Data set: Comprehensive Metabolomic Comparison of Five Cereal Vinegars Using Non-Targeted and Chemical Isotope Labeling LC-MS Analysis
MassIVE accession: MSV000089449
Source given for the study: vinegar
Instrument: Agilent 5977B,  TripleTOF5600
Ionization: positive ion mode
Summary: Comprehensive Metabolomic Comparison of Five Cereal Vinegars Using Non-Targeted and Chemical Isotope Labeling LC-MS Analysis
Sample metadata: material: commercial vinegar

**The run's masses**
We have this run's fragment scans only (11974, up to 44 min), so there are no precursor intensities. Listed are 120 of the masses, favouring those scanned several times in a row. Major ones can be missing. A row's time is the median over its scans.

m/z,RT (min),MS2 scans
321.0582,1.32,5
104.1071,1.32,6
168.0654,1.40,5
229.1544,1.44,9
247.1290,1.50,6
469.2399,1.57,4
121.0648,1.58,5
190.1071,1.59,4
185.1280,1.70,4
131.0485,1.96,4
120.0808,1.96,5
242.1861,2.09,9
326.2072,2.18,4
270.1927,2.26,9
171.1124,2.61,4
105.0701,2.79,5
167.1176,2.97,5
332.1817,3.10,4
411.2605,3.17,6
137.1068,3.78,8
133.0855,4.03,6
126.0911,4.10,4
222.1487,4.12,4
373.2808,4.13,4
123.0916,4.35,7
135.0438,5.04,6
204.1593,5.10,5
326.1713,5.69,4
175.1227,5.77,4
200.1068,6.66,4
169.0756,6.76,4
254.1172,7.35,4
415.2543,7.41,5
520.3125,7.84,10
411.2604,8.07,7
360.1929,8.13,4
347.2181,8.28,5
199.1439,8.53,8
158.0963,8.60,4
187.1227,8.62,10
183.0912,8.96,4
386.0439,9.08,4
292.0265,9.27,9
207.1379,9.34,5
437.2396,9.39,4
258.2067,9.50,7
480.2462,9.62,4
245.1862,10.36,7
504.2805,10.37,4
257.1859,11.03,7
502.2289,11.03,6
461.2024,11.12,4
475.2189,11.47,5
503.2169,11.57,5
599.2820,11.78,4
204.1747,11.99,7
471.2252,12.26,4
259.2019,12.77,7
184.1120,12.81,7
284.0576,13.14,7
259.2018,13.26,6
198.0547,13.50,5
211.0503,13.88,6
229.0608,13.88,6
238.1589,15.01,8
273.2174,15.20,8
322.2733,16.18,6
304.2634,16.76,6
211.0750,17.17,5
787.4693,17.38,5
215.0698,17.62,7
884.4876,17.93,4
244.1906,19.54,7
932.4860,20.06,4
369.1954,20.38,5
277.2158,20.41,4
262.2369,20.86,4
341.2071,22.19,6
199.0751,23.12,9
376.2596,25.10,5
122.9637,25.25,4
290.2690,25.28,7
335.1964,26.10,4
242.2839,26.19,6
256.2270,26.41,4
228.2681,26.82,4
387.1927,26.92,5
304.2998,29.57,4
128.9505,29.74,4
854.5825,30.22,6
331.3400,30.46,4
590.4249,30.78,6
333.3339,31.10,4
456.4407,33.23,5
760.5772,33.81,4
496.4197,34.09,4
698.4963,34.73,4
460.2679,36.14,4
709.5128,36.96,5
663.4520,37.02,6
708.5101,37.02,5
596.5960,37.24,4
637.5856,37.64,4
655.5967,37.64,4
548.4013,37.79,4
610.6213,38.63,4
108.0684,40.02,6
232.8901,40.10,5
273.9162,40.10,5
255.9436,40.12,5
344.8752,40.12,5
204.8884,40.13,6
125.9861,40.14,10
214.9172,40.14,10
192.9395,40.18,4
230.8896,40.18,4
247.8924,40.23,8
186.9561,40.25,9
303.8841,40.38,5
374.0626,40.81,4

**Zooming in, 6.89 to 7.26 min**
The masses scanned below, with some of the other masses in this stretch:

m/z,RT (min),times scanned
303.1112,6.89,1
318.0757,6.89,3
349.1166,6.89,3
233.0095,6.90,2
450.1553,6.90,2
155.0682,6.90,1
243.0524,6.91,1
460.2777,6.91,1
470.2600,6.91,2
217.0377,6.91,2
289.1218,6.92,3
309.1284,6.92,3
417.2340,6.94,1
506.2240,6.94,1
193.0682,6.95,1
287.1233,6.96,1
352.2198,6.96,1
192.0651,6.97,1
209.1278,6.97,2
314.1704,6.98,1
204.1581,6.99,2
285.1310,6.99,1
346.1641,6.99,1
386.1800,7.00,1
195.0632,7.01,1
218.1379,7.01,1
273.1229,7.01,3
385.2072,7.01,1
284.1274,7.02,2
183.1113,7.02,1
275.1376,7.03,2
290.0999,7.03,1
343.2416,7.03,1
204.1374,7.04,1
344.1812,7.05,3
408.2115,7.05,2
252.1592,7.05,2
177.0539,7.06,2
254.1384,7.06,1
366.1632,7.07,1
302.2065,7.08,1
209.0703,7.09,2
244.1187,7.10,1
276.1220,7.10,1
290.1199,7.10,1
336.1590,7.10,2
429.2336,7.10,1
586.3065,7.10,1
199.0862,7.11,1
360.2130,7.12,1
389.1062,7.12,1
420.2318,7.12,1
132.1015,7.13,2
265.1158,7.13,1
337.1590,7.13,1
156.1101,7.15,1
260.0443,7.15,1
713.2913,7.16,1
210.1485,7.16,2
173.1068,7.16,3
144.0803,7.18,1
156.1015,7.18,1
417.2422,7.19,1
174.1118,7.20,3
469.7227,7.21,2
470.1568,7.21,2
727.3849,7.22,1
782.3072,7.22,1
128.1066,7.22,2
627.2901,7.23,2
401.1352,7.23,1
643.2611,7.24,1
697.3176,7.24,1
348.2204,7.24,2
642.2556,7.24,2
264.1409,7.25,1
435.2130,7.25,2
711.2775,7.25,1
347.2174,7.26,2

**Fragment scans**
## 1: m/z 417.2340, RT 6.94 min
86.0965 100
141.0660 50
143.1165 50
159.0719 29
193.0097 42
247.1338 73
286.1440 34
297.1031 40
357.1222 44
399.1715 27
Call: Ion formula probably C18H33N4O7+.
Assigned peaks: 86.0965 C5H12N+; 141.0660 C6H9N2O2+; 193.0097 C4H5N2O7+; 247.1338 C15H19O3+; 286.1440 C17H20NO3+

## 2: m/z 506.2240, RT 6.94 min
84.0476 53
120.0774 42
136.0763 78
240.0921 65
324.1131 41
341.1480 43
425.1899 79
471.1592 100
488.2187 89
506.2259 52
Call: Ion formula probably C23H32N5O8+.
Assigned peaks: 120.0774 C3H10N3O2+; 136.0763 C8H10NO+; 240.0921 C19H12+•; 324.1131 C18H16N2O4+•; 425.1899 C20H29N2O8+ (loss of C3H3N3); 506.2259 C23H32N5O8+ (precursor)

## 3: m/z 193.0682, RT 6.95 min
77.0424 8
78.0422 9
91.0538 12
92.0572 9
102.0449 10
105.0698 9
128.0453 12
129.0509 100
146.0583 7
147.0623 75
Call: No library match. Formula: undetermined. Neutral losses: CH2O2 to 147.0623. By mass alone: 105.0698 C8H9+, 91.0538 C7H7+.

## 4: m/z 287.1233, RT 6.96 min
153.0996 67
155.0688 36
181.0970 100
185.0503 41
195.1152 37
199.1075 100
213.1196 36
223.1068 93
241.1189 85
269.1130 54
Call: Ion formula C12H19N2O6+; adduct and structure open.
Assigned peaks: 181.0970 C9H13N2O2+ (loss of C3H6O4); 199.1075 C9H15N2O3+ (loss of C3H4O3); 223.1068 C11H15N2O3+ (loss of CH2O2 + H2O); 241.1189 C11H17N2O4+ (loss of CH2O2); 269.1130 C12H17N2O5+ (loss of H2O)

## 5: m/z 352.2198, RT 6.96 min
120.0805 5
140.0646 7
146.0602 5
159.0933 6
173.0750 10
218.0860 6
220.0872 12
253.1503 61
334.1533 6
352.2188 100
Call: Ion formula C16H31N3NaO4+; adduct and structure open. This ion alone may not settle the call.

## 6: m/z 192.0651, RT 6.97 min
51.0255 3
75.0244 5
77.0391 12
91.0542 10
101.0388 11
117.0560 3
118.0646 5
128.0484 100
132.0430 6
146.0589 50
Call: Ion formula probably C10H10NO3+. The call may need more than this one scan.

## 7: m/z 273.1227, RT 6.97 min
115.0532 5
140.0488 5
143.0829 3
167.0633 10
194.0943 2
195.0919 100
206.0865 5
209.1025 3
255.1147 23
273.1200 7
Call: Ion formula probably C15H17N2O3+. The call may need more than this one scan.
Assigned peaks: 140.0488 C10H6N+ (loss of C5H11NO3); 195.0919 C13H11N2+ (loss of C2H6O3); 255.1147 C15H15N2O2+ (loss of H2O)

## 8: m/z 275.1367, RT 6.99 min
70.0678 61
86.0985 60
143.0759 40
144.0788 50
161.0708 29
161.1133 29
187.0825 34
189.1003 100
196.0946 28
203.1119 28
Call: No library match. Formula: undetermined.

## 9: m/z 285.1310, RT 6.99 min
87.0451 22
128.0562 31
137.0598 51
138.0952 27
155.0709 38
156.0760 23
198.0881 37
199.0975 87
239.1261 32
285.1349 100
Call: Ion formula C17H18NO3+; adduct and structure open. What was isolated is the M+1 isotope of that ion.

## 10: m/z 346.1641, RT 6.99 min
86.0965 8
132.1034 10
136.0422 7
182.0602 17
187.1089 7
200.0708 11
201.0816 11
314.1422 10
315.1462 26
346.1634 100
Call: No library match. Formula: undetermined. By mass alone: 86.0965 C5H12N+.

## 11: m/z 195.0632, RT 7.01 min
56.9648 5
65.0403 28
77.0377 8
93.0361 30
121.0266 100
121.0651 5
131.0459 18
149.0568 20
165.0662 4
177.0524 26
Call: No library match. Candidate ion formulas, none certain: C8H10F3O2+ 0.26. Neutral losses: H2O to 177.0524.

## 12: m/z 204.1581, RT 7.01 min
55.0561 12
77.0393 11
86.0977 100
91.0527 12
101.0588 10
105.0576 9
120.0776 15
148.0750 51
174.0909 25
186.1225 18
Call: C10H22NO3+; most likely C10H21NO3 as [M+H]+. No structure assigned. Likely class: Carboxylic acids and derivatives.
Ranked candidates for C10H21NO3 [M+H]+: CC(C)CC(NC(C)(C)CO)C(=O)O (in silico), p=0.15; 4-hydroxybutyl 2-amino-4-methylpentanoate, CC(C)CC(N)C(=O)OCCCCO, p=0.04; other, p=0.81
Assigned peaks: 77.0393 C6H5+; 86.0977 C5H12N+ (loss of C5H10O3); 101.0588 C5H9O2+ (loss of C5H13NO)

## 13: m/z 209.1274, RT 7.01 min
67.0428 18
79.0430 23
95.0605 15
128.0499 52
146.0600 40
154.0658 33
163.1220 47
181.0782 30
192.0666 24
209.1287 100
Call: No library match. Formula: undetermined. Neutral losses: CH2O2 to 163.1220. By mass alone: 95.0605 C5H7N2+.

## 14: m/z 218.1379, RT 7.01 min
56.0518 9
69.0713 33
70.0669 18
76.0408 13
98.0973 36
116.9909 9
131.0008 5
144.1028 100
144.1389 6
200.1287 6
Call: Ion formula probably C10H20NO4+. The call may need more than this one scan.
Assigned peaks: 98.0973 C6H12N+ (loss of C4H8O4); 144.1028 C7H14NO2+ (loss of C3H6O2); 144.1389 C8H18NO+ (loss of C2H2O3); 200.1287 C10H18NO3+ (loss of H2O)

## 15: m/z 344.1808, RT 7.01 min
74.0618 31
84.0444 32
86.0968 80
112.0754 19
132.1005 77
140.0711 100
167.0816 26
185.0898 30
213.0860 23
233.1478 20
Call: Ion formula C15H26N3O6+; adduct and structure open.
Assigned peaks: 84.0444 C4H6NO+; 86.0968 C5H12N+; 112.0754 C6H10NO+; 140.0711 C7H10NO2+; 167.0816 C8H11N2O2+ (loss of C7H15NO4); 213.0860 C9H13N2O4+ (loss of C6H13NO2)

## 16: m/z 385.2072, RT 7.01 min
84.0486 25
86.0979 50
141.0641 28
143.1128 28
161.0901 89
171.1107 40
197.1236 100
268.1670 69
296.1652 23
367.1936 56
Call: Ion formula probably C17H29N4O6+.

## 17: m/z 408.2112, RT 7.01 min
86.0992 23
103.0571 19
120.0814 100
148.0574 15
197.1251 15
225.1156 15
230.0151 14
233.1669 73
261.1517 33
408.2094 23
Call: C20H30N3O6+; most likely C20H29N3O6 as [M+H]+. No structure assigned. This scan alone may not settle the call.
Ranked candidates for C20H29N3O6 [M+H]+: Phe-Leu-Glu, CC(C)CC(NC(=O)C(N)Cc1ccccc1)C(=O)NC(CCC(=O)O)C(=O)O, p=0.17; Leu-Phe-Glu, CC(C)CC(N)C(=O)NC(Cc1ccccc1)C(=O)NC(CCC(=O)O)C(=O)O, p=0.07; Phe-Ile-Glu, CCC(C)C(NC(=O)C(N)Cc1ccccc1)C(=O)NC(CCC(=O)O)C(=O)O, p=0.04; other, p=0.72
Assigned peaks: 120.0814 C8H10N+; 225.1156 C15H15NO+•; 261.1517 C19H19N+•; 408.2094 C20H30N3O6+ (precursor)

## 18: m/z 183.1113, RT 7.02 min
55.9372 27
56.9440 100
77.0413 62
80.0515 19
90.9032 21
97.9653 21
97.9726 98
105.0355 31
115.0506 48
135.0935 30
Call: Ion formula C9H15N2O2+; adduct and structure open. Possibly formed in the source. Some main peaks are unassigned, so the spectrum may be mixed.

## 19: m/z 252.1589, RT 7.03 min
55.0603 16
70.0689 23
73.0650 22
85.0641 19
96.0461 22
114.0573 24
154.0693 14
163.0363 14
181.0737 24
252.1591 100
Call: C14H22NO3+; most likely C14H21NO3 as [M+H]+. No structure assigned.

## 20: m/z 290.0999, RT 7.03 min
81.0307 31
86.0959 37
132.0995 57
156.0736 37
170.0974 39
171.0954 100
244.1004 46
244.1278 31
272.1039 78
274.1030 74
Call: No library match. Formula: undetermined. By mass alone: 86.0959 C5H12N+.

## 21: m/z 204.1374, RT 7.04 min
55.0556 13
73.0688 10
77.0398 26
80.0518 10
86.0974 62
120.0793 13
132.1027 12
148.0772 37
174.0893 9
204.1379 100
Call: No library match. Formula: undetermined. By mass alone: 86.0974 C5H12N+.

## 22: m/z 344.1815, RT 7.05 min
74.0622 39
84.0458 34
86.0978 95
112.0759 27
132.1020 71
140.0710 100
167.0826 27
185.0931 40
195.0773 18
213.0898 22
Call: Ion formula C15H26N3O6+; adduct and structure open.
Assigned peaks: 112.0759 C6H10NO+; 132.1020 C6H14NO2+; 140.0710 C7H10NO2+; 167.0826 C8H11N2O2+ (loss of C7H15NO4); 185.0931 C8H13N2O3+ (loss of C7H13NO3); 195.0773 C9H11N2O3+ (loss of C6H15NO3); 213.0898 C12H11N3O+•

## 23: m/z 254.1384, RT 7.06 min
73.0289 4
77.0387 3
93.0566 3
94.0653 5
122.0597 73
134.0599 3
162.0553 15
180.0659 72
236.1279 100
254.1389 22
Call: Ion formula C13H20NO4+; adduct and structure open.
Assigned peaks: 73.0289 C3H5O2+ (loss of C10H15NO2); 94.0653 C6H8N+ (loss of C7H12O4); 122.0597 C7H8NO+ (loss of C6H12O3); 180.0659 C9H10NO3+ (loss of C4H10O); 236.1279 C13H18NO3+ (loss of H2O); 254.1389 C13H20NO4+ (precursor)

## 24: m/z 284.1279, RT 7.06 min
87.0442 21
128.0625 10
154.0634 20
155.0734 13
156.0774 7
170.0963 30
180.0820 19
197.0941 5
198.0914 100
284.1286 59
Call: Ion formula C17H18NO3+; adduct and structure open.
Assigned peaks: 87.0442 C4H7O2+ (loss of C13H11NO); 154.0634 C8H10O3+•; 155.0734 C11H9N+•; 170.0963 C12H12N+ (loss of C5H6O3); 180.0820 C13H10N+ (loss of C4H8O3); 198.0914 C13H12NO+ (loss of C4H6O2); 284.1286 C17H18NO3+ (precursor)

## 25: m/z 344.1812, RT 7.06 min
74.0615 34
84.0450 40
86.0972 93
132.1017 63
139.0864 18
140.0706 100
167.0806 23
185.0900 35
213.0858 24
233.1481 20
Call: Ion formula C15H26N3O6+; adduct and structure open.
Assigned peaks: 84.0450 C4H6NO+; 86.0972 C5H12N+; 132.1017 C6H14NO2+; 139.0864 C7H11N2O+; 140.0706 C7H10NO2+; 167.0806 C8H11N2O2+ (loss of C7H15NO4); 213.0858 C9H13N2O4+ (loss of C6H13NO2)

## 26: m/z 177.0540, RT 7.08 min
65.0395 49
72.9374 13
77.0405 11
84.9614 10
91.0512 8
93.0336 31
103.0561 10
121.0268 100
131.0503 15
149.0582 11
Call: Ion formula probably C10H9O3+. Some main peaks are unassigned, so the spectrum may be mixed.

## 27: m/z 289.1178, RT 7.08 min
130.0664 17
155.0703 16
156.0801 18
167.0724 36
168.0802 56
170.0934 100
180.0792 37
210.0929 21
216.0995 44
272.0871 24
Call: Tentatively O=C(O)CCC1NC(C(=O)O)Cc2c1[nH]c1ccccc21 or a related isomer (C15H16N2O4, [M+H]+). Likely class: Harmala alkaloids.
Ranked candidates for C15H16N2O4 [M+H]+: O=C(O)CCC1NC(C(=O)O)Cc2c1[nH]c1ccccc21, p=0.37; O=C(O)CCC1(C(=O)O)NCCc2c1[nH]c1ccccc21, p=0.07; other, p=0.56
Assigned peaks: 130.0664 C9H8N+ (loss of C6H9NO4); 155.0703 C8H11O3+ (loss of C7H6N2O); 156.0801 C11H10N+ (loss of C4H7NO4); 167.0724 C12H9N+•; 168.0802 C12H10N+ (loss of C3H7NO4); 180.0792 C10H12O3+•; 210.0929 C14H12NO+ (loss of CH5NO3)

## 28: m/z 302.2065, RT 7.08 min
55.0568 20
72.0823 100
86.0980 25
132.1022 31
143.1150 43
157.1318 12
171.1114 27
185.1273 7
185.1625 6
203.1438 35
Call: Ion formula probably C14H28N3O4+. The call may need more than this one scan.

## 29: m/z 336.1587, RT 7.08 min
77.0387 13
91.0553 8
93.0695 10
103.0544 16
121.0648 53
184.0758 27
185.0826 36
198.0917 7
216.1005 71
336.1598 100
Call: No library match. Candidate ion formulas, none certain: C13H26N3O5S+ 0.13. By mass alone: 103.0544 C8H7+, 93.0695 C7H9+, 91.0553 C7H7+, 77.0387 C6H5+.

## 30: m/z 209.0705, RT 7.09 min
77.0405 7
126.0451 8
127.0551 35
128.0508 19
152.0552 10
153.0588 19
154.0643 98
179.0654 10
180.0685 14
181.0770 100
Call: Ion formula C13H9N2O+; adduct and structure open.
Assigned peaks: 127.0551 C10H7+ (loss of C3H2N2O); 128.0508 C9H6N+ (loss of C4H3NO); 154.0643 C11H8N+ (loss of C2HNO); 180.0685 C12H8N2+•; 181.0770 C12H9N2+ (loss of CO)

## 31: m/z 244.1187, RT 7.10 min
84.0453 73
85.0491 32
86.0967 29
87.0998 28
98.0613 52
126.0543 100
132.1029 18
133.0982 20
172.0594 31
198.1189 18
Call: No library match. Candidate ion formulas, none certain: C11H18NO5+ 0.22. Neutral losses: C6H10O4 to 98.0613. By mass alone: 132.1029 C6H14NO2+, 98.0613 C5H8NO+, 86.0967 C5H12N+, 84.0453 C4H6NO+.

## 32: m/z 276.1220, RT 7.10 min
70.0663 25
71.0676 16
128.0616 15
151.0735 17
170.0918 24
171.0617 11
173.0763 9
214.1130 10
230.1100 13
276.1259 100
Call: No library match. Formula: undetermined. By mass alone: 70.0663 C4H8N+.

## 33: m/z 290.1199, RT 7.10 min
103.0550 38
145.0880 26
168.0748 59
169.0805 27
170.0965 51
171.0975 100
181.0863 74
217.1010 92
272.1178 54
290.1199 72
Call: Ion formula probably C15H17N2O4+. What was isolated is the M+1 isotope of that ion.

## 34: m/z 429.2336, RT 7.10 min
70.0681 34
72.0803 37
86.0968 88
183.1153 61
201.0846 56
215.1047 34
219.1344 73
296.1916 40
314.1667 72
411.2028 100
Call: Ion formula probably C19H33N4O7+.
Assigned peaks: 72.0803 C4H10N+; 86.0968 C5H12N+; 215.1047 C12H13N3O+•; 219.1344 C9H19N2O4+; 411.2028 C19H29N3O7+•

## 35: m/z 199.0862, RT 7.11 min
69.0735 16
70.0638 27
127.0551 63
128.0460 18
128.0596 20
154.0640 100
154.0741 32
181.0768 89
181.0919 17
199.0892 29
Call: C12H11N2O+; most likely C12H10N2O as [M+H]+. No structure assigned.

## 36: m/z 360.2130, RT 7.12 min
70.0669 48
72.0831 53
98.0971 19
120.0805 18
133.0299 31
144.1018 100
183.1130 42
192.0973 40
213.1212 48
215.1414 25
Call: Ion formula probably C16H30N3O6+. The call may need more than this one scan.

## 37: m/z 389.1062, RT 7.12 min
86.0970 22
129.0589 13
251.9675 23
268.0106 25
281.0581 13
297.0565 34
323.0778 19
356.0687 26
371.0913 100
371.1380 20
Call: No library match. Formula: undetermined. By mass alone: 86.0970 C5H12N+.

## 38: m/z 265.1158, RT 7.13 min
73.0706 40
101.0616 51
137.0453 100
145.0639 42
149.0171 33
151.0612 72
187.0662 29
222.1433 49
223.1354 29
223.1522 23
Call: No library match. Formula: undetermined.

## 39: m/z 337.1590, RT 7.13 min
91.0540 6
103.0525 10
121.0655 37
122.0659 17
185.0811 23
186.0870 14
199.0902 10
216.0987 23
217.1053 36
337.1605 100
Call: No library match. Formula: undetermined. By mass alone: 121.0655 C8H9O+, 91.0540 C7H7+.

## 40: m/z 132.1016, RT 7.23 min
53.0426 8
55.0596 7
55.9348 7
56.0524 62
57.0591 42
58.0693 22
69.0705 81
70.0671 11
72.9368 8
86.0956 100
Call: Ion formula probably C6H14NO2+. The call may need more than this one scan.
Ranked candidates for C6H13NO2 [M+H]+: Isoleucine, CCC(C)C(N)C(=O)O, p=0.41; other, p=0.59
Assigned peaks: 69.0705 C5H9+ (loss of CH5NO2); 86.0956 C5H12N+ (loss of CH2O2)

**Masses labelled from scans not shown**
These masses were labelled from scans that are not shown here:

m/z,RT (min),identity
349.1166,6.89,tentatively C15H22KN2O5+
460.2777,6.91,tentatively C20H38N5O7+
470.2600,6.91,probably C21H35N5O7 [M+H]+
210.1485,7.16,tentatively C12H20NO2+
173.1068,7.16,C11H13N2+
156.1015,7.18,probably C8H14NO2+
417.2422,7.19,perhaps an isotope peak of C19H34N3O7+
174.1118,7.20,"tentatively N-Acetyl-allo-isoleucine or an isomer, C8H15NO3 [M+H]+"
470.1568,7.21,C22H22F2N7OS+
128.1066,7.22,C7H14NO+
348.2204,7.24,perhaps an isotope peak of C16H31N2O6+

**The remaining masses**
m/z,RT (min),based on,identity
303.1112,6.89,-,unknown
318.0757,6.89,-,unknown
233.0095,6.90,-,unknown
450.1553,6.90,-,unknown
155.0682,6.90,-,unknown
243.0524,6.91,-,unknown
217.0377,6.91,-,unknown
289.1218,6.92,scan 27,"tentatively O=C(O)CCC1NC(C(=O)O)Cc2c1[nH]c1ccccc21 or an isomer, C15H16N2O4 [M+H]+"
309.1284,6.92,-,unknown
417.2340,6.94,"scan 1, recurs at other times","tentatively C18H33N4O7+ (perhaps background, or a peak's tail)"
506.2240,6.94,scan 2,tentatively C23H32N5O8+
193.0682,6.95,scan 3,unknown
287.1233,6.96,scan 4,C12H19N2O6+
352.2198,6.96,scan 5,probably C16H31N3NaO4+
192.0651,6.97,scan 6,tentatively C10H10NO3+
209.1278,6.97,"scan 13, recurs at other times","unknown (perhaps background, or a peak's tail)"
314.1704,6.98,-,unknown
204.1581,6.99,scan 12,probably C10H21NO3 [M+H]+
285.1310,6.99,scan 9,perhaps an isotope peak of C17H18NO3+
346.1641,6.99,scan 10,unknown
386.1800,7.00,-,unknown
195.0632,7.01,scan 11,unknown
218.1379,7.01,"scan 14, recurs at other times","tentatively C10H20NO4+ (perhaps background, or a peak's tail)"
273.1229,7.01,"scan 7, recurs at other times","tentatively C15H17N2O3+ (perhaps background, or a peak's tail)"
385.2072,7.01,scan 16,tentatively C17H29N4O6+
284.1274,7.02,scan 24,C17H18NO3+
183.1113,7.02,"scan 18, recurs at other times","probably C9H15N2O2+ (the spectrum may be mixed) (perhaps background, or a peak's tail)"
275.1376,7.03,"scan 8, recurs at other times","unknown (perhaps background, or a peak's tail)"
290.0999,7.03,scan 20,unknown
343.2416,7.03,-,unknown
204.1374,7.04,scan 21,unknown
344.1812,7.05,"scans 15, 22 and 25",C15H26N3O6+
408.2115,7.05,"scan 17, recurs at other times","probably C20H29N3O6 [M+H]+ (perhaps background, or a peak's tail)"
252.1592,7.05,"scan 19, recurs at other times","probably C14H21NO3 [M+H]+ (perhaps background, or a peak's tail)"
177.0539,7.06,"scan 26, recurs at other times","tentatively C10H9O3+ (the spectrum may be mixed) (perhaps background, or a peak's tail)"
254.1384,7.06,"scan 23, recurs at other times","C13H20NO4+ (perhaps background, or a peak's tail)"
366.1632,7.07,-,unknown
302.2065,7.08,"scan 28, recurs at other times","tentatively C14H28N3O4+ (perhaps background, or a peak's tail)"
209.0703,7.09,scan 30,C13H9N2O+
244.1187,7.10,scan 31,unknown
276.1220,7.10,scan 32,unknown
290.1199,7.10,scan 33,perhaps an isotope peak of C15H17N2O4+
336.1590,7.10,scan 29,unknown
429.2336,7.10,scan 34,tentatively C19H33N4O7+
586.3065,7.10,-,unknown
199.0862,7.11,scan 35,probably C12H10N2O [M+H]+
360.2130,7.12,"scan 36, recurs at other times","tentatively C16H30N3O6+ (perhaps background, or a peak's tail)"
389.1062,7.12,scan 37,unknown
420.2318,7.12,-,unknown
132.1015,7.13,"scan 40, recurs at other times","tentatively C6H14NO2+ (perhaps background, or a peak's tail)"
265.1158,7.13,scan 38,unknown
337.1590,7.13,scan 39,unknown
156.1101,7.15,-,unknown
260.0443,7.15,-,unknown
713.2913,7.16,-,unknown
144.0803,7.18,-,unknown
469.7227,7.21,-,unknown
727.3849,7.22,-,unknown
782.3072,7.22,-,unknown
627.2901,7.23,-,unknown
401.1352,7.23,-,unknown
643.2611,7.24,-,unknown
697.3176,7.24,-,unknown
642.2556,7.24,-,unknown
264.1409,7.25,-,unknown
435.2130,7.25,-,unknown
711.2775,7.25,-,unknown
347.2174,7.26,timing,probably [2M+H]+ of the molecule that gives 174.1118 (tentatively N-Acetyl-allo-isoleucine or an isomer)

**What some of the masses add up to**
- At 7.20 min, 2 masses probably come from one molecule, tentatively N-Acetyl-allo-isoleucine or an isomer (C8H15NO3): 174.1118 [M+H]+ and 347.2174 [2M+H]+.